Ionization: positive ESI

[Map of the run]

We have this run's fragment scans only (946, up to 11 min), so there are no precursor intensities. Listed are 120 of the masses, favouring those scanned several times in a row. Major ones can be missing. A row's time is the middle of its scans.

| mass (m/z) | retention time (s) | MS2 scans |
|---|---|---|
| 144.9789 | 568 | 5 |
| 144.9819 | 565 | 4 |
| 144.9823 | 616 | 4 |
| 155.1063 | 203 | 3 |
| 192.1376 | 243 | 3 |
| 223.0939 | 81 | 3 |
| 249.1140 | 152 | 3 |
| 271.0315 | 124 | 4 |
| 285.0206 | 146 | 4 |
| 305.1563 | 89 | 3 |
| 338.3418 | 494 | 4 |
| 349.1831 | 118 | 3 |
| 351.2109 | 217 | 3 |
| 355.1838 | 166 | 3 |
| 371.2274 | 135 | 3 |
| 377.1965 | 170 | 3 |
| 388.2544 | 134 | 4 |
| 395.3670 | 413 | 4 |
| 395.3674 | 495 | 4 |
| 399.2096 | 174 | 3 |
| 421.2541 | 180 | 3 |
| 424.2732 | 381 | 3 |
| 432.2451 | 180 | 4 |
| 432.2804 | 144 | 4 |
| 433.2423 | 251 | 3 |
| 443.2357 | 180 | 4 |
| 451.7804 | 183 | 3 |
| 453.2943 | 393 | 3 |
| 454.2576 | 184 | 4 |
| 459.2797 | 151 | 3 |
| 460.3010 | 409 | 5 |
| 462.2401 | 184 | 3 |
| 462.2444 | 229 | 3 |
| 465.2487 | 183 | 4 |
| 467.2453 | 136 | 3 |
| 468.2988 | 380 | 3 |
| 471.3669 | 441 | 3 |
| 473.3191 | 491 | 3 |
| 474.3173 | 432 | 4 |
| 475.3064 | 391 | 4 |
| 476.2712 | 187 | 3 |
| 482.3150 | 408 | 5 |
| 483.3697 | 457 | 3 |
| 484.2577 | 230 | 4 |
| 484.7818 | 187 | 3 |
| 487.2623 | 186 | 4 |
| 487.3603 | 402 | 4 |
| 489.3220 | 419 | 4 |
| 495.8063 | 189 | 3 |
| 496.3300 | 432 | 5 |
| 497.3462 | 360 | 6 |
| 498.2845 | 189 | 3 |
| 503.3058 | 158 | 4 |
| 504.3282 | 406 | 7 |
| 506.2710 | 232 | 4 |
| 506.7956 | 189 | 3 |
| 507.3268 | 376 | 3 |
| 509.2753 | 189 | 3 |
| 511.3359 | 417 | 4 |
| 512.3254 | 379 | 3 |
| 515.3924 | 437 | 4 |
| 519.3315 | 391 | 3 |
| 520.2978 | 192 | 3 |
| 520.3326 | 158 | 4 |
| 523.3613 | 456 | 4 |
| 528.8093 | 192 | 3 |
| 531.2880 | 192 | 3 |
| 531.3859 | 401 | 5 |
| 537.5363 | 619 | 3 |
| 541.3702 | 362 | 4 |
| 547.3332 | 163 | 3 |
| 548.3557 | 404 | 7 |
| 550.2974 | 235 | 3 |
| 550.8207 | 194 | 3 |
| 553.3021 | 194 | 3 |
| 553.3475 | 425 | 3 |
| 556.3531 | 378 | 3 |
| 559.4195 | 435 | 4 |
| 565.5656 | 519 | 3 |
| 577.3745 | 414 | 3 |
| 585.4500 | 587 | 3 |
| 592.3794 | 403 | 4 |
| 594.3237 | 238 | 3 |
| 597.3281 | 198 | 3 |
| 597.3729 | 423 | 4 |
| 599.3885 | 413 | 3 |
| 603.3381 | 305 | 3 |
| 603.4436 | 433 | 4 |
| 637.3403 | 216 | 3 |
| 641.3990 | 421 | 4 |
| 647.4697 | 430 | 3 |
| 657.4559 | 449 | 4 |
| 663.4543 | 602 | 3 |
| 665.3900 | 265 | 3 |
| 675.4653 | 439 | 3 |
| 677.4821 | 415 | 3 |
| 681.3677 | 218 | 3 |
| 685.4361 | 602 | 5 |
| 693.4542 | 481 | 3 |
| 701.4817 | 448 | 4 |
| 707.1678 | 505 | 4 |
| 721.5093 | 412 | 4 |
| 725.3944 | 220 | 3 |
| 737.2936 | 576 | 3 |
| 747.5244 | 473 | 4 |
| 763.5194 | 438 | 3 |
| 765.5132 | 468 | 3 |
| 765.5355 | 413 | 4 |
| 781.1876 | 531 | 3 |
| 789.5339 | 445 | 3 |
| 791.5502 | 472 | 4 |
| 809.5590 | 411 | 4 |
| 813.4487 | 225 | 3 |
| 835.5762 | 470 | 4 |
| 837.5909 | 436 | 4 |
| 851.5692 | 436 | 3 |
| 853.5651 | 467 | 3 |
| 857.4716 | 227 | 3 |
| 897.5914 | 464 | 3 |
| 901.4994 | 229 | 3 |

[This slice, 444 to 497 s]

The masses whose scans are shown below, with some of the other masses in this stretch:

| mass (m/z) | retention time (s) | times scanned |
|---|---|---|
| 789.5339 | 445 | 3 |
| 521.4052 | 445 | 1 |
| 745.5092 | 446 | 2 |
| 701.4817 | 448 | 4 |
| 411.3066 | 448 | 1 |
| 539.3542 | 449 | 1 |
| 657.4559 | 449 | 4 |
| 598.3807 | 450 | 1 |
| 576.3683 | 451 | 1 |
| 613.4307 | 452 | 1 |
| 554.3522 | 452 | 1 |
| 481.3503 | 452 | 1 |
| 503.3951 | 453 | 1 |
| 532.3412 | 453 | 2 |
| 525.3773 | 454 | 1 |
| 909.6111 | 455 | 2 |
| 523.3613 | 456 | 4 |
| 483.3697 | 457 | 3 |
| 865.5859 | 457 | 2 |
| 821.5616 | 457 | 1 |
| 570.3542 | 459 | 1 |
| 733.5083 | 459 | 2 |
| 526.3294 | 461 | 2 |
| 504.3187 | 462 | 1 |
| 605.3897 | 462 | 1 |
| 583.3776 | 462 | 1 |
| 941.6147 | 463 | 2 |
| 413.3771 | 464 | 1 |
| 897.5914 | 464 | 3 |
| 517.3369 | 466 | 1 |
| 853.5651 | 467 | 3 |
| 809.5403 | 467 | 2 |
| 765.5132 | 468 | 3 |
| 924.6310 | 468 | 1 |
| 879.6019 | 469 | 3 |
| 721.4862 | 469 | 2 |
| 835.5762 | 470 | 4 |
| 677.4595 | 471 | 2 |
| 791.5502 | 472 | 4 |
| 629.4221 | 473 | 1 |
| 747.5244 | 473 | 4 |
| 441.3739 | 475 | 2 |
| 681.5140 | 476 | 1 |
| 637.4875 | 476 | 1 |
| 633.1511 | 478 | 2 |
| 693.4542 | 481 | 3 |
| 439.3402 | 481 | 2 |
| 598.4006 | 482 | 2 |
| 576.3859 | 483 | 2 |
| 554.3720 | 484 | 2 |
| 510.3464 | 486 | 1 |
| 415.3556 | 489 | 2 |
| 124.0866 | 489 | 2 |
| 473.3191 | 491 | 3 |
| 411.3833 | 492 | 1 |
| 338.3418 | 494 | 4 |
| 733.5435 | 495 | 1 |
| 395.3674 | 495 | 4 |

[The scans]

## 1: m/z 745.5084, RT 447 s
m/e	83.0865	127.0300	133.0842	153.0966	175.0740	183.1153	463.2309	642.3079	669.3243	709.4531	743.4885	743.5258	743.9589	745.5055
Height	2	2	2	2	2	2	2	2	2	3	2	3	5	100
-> Ion formula C38H74NaO12+; adduct and structure open. A better scan would help confirm this.

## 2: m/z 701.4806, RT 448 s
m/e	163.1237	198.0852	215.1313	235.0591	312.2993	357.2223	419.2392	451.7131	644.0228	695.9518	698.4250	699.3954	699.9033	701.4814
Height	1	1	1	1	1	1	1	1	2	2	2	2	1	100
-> Tentative composition C36H70NaO11+. A better scan would help confirm this.

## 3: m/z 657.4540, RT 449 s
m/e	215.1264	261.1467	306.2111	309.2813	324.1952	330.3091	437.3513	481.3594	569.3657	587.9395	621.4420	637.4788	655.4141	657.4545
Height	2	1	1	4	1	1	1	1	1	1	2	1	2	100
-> Tentative composition C34H66NaO10+. A better scan would help confirm this.

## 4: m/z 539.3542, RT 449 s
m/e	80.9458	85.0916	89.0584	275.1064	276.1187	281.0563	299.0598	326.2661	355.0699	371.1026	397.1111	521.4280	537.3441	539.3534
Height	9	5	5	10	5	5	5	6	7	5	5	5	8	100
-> Tentative composition C28H52NaO8+. A better scan would help confirm this.

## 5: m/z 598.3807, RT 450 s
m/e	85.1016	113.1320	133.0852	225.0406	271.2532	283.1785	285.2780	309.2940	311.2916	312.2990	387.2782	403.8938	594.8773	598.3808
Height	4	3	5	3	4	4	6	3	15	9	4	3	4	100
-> Low-mass fragments fit 113.1320 C8H17+, 85.1016 C6H13+. Formula: undetermined. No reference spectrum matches.

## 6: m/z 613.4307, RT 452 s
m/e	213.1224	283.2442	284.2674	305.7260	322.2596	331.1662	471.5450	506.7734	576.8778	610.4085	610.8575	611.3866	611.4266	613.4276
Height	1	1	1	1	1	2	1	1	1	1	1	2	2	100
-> Tentative composition C32H62NaO9+. A better scan would help confirm this.

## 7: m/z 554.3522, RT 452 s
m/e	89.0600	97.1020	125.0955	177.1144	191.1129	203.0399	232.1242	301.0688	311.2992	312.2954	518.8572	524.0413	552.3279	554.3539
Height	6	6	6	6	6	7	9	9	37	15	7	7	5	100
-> Low-mass fragments fit 89.0600 C4H9O2+. Formula: undetermined. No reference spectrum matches.

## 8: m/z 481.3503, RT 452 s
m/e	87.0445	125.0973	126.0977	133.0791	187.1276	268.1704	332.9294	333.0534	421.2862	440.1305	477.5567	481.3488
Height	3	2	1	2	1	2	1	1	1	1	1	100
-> Tentative composition C26H50NaO6+. Another ion of the same compound would help confirm this.

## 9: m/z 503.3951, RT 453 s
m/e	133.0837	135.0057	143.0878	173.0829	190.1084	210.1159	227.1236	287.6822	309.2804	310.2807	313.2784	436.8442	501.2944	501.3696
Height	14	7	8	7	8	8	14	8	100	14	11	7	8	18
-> Tentative composition C28H55O7+. A better scan would help confirm this.

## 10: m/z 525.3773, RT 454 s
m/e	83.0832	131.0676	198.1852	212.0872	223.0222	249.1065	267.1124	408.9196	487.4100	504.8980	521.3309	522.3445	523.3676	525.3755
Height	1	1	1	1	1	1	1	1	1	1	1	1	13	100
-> Tentative composition C28H54NaO7+. A better scan would help confirm this.

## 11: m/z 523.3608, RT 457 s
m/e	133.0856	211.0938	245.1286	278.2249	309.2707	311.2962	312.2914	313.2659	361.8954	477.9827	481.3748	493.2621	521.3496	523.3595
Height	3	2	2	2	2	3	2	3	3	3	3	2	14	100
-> Tentative composition C28H52NaO7+. A better scan would help confirm this.

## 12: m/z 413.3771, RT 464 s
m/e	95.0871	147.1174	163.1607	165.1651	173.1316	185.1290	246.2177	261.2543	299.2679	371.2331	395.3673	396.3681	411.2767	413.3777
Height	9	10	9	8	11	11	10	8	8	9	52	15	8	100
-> Losses from the precursor: H2O to 395.3673. Assigned product ions: 395.3673 C29H47+, 173.1316 C13H17+, 147.1174 C11H15+. Ion formula C29H49O+; adduct and structure open.

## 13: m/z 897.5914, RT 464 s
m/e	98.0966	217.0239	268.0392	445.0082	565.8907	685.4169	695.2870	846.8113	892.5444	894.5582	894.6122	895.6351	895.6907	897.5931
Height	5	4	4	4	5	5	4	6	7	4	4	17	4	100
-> Low-mass fragments fit 98.0966 C6H12N+. Formula: undetermined. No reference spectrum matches.

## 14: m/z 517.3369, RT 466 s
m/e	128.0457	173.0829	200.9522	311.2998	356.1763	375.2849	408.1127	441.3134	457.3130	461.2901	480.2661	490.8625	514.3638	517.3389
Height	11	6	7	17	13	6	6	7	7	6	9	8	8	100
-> Tentative composition C27H49O9+. A better scan would help confirm this.

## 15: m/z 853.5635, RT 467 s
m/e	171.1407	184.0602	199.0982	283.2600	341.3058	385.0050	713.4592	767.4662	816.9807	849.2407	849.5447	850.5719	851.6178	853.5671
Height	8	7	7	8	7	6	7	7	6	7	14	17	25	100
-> Tentative composition C42H86KO14+. Another ion of the same compound would help confirm this.

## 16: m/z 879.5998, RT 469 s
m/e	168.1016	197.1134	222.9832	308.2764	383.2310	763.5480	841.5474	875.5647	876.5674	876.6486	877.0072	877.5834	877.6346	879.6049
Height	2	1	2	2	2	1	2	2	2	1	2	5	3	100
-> Tentative composition C44H88NaO15+. Another ion of the same compound would help confirm this.

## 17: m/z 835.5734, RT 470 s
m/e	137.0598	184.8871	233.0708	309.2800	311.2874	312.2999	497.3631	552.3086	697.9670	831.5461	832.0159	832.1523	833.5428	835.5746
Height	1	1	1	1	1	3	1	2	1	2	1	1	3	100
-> Ion formula C42H84NaO14+; adduct and structure open. Another ion of the same compound would help confirm this.

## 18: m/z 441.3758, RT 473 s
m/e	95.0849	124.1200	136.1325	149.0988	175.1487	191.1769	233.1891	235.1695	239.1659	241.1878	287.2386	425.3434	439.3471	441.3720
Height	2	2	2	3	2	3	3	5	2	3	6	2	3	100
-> Low-mass fragments fit 95.0849 C7H11+. Formula: undetermined. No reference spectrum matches.

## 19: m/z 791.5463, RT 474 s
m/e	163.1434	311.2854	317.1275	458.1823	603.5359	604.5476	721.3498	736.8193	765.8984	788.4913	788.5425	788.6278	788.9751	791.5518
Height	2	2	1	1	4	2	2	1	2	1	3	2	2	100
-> Tentative composition C40H80NaO13+. Another ion of the same compound would help confirm this.

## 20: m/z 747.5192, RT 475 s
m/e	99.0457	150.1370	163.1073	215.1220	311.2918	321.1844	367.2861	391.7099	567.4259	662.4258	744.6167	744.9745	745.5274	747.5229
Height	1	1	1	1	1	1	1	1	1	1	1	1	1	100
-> Tentative composition C38H76NaO12+. A better scan would help confirm this.

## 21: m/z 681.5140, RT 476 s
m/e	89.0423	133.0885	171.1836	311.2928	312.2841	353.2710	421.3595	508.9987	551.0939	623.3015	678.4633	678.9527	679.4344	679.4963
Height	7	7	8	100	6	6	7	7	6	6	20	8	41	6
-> Likely formula C36H72O11 ([M+H]+, ion C36H73O11+).
Structure candidates for C36H72O11 [M+H]+, most likely first:
39% CCCCCCCCCCCCCCCCCC(=O)OCCOCCOCCOCCOCCOCCOCCOCCOCCO
61% none of these

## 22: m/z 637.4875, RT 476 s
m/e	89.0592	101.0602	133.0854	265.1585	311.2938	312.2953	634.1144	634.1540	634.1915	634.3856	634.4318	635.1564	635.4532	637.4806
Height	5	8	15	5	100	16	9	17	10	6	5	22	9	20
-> Assigned product ions: 311.2938 C20H39O2+, 265.1585 C19H21O+, 101.0602 C5H9O2+. Likely formula C34H68O10 ([M+H]+, ion C34H69O10+).
Structure candidates for C34H68O10 [M+H]+, most likely first:
39% CCCCCCCCCCCCCCCCCC(=O)OCCOCCOCCOCCOCCOCCOCCOCCO
4% CC(C)CCCCCCCCCCCCCCC(=O)OCCOCCOCCOCCOCCOCCOCCOCCO
57% none of these

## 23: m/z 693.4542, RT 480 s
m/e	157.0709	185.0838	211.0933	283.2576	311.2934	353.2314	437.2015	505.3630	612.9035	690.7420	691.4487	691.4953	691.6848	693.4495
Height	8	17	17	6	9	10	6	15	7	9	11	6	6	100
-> Ion formula C37H66NaO10+; adduct and structure open. A better scan would help confirm this.

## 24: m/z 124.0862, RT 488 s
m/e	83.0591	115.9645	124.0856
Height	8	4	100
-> Ion formula C6H10N3+; adduct and structure open. A better scan would help confirm this.

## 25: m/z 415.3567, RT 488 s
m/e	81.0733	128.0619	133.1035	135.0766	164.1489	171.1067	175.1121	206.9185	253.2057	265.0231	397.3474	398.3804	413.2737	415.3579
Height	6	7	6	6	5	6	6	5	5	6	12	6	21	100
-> Peaks explained: 397.3474 C28H45O+, 175.1121 C12H15O+. Tentative composition C28H47O2+.

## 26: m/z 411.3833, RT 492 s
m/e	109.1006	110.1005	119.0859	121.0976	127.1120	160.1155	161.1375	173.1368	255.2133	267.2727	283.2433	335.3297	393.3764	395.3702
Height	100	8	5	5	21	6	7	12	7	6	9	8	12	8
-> Likely formula C26H50O3 ([M+H]+, ion C26H51O3+). A better scan would help confirm this.
Structure candidates for C26H50O3 [M+H]+, most likely first:
13% 4-(oxolan-2-yl)butan-2-yl octadecanoate, CCCCCCCCCCCCCCCCCC(=O)OC(C)CCC1CCCO1
4% 6-(oxiran-2-yl)hexyl octadecanoate, CCCCCCCCCCCCCCCCCC(=O)OCCCCCCC1CO1
83% none of these

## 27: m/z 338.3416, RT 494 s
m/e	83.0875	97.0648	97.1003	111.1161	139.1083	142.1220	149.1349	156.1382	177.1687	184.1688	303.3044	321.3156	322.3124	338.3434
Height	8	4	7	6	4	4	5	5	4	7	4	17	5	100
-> Losses from the precursor: NH3 to 321.3156, H2O + NH3 to 303.3044. Low-mass fragments fit 156.1382 C9H18NO+, 111.1161 C8H15+, 97.1003 C7H13+, 97.0648 C6H9O+. Formula: undetermined. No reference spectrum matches.

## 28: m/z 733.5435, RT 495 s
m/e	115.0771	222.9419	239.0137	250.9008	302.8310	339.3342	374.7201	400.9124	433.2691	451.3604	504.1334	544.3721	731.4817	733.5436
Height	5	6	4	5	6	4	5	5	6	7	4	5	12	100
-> Tentative composition C38H78NaO11+. Another ion of the same compound would help confirm this.

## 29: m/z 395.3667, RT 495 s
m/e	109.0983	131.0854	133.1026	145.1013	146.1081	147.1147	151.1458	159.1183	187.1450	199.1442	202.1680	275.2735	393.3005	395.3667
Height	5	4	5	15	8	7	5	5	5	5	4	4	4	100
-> Fragments: 145.1013 C11H13+, 131.0854 C10H11+. Ion formula C29H47+; adduct and structure open.

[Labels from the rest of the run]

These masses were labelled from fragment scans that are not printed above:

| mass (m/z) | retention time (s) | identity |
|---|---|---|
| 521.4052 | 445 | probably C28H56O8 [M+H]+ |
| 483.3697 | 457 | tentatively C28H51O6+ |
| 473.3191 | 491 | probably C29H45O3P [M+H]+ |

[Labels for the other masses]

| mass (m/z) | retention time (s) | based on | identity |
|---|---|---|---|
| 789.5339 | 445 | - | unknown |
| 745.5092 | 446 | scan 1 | probably C38H74NaO12+ |
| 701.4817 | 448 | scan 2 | tentatively C36H70NaO11+ |
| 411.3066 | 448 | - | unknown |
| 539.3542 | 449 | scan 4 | tentatively C28H52NaO8+ |
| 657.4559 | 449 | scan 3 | tentatively C34H66NaO10+ |
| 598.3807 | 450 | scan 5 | unknown |
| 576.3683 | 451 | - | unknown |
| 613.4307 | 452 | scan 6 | tentatively C32H62NaO9+ |
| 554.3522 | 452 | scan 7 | unknown |
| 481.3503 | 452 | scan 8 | tentatively C26H50NaO6+ |
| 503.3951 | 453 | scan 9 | tentatively C28H55O7+ |
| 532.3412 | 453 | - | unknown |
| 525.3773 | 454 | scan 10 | tentatively C28H54NaO7+ |
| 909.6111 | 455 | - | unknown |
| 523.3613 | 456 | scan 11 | tentatively C28H52NaO7+ |
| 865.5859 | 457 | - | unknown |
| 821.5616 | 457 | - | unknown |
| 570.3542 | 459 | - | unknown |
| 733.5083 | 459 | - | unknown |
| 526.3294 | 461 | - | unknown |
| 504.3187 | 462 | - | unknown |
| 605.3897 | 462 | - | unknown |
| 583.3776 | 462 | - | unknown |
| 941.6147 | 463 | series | likely a PEG-type polymer or detergent, in a series 44.026 Da apart in neutral mass |
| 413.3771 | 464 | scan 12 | probably C29H49O+ |
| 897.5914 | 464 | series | likely a PEG-type polymer or detergent, in a series 44.026 Da apart in neutral mass |
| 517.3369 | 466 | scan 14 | tentatively C27H49O9+ |
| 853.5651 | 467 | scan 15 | tentatively C42H86KO14+, in a PEG-type series, so probably a contaminant |
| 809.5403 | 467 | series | likely a PEG-type polymer or detergent, in a series 44.026 Da apart in neutral mass |
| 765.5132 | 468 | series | likely a PEG-type polymer or detergent, in a series 44.026 Da apart in neutral mass |
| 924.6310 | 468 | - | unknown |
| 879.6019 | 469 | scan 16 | tentatively C44H88NaO15+ |
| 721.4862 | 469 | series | likely a PEG-type polymer or detergent, in a series 44.026 Da apart in neutral mass |
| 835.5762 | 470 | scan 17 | probably C42H84NaO14+ |
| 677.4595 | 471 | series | likely a PEG-type polymer or detergent, in a series 44.026 Da apart in neutral mass |
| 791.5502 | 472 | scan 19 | tentatively C40H80NaO13+ |
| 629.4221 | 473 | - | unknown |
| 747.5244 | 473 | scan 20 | tentatively C38H76NaO12+ |
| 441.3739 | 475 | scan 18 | unknown |
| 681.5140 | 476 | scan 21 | probably C36H72O11 [M+H]+ |
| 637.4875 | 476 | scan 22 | probably C34H68O10 [M+H]+ |
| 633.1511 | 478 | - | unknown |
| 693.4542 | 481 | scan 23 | probably C37H66NaO10+ |
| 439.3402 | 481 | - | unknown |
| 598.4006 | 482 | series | likely a PEG-type polymer or detergent, in a series 44.026 Da apart in neutral mass |
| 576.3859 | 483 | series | likely a PEG-type polymer or detergent, in a series 44.026 Da apart in neutral mass |
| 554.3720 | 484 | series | likely a PEG-type polymer or detergent, in a series 44.026 Da apart in neutral mass |
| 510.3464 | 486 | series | likely a PEG-type polymer or detergent, in a series 44.026 Da apart in neutral mass |
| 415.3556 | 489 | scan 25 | tentatively C28H47O2+ |
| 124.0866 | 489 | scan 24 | probably C6H10N3+ |
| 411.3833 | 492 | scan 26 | probably C26H50O3 [M+H]+ |
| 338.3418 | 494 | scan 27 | unknown |
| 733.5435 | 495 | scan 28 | tentatively C38H78NaO11+ |
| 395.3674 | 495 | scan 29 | probably C29H47+ |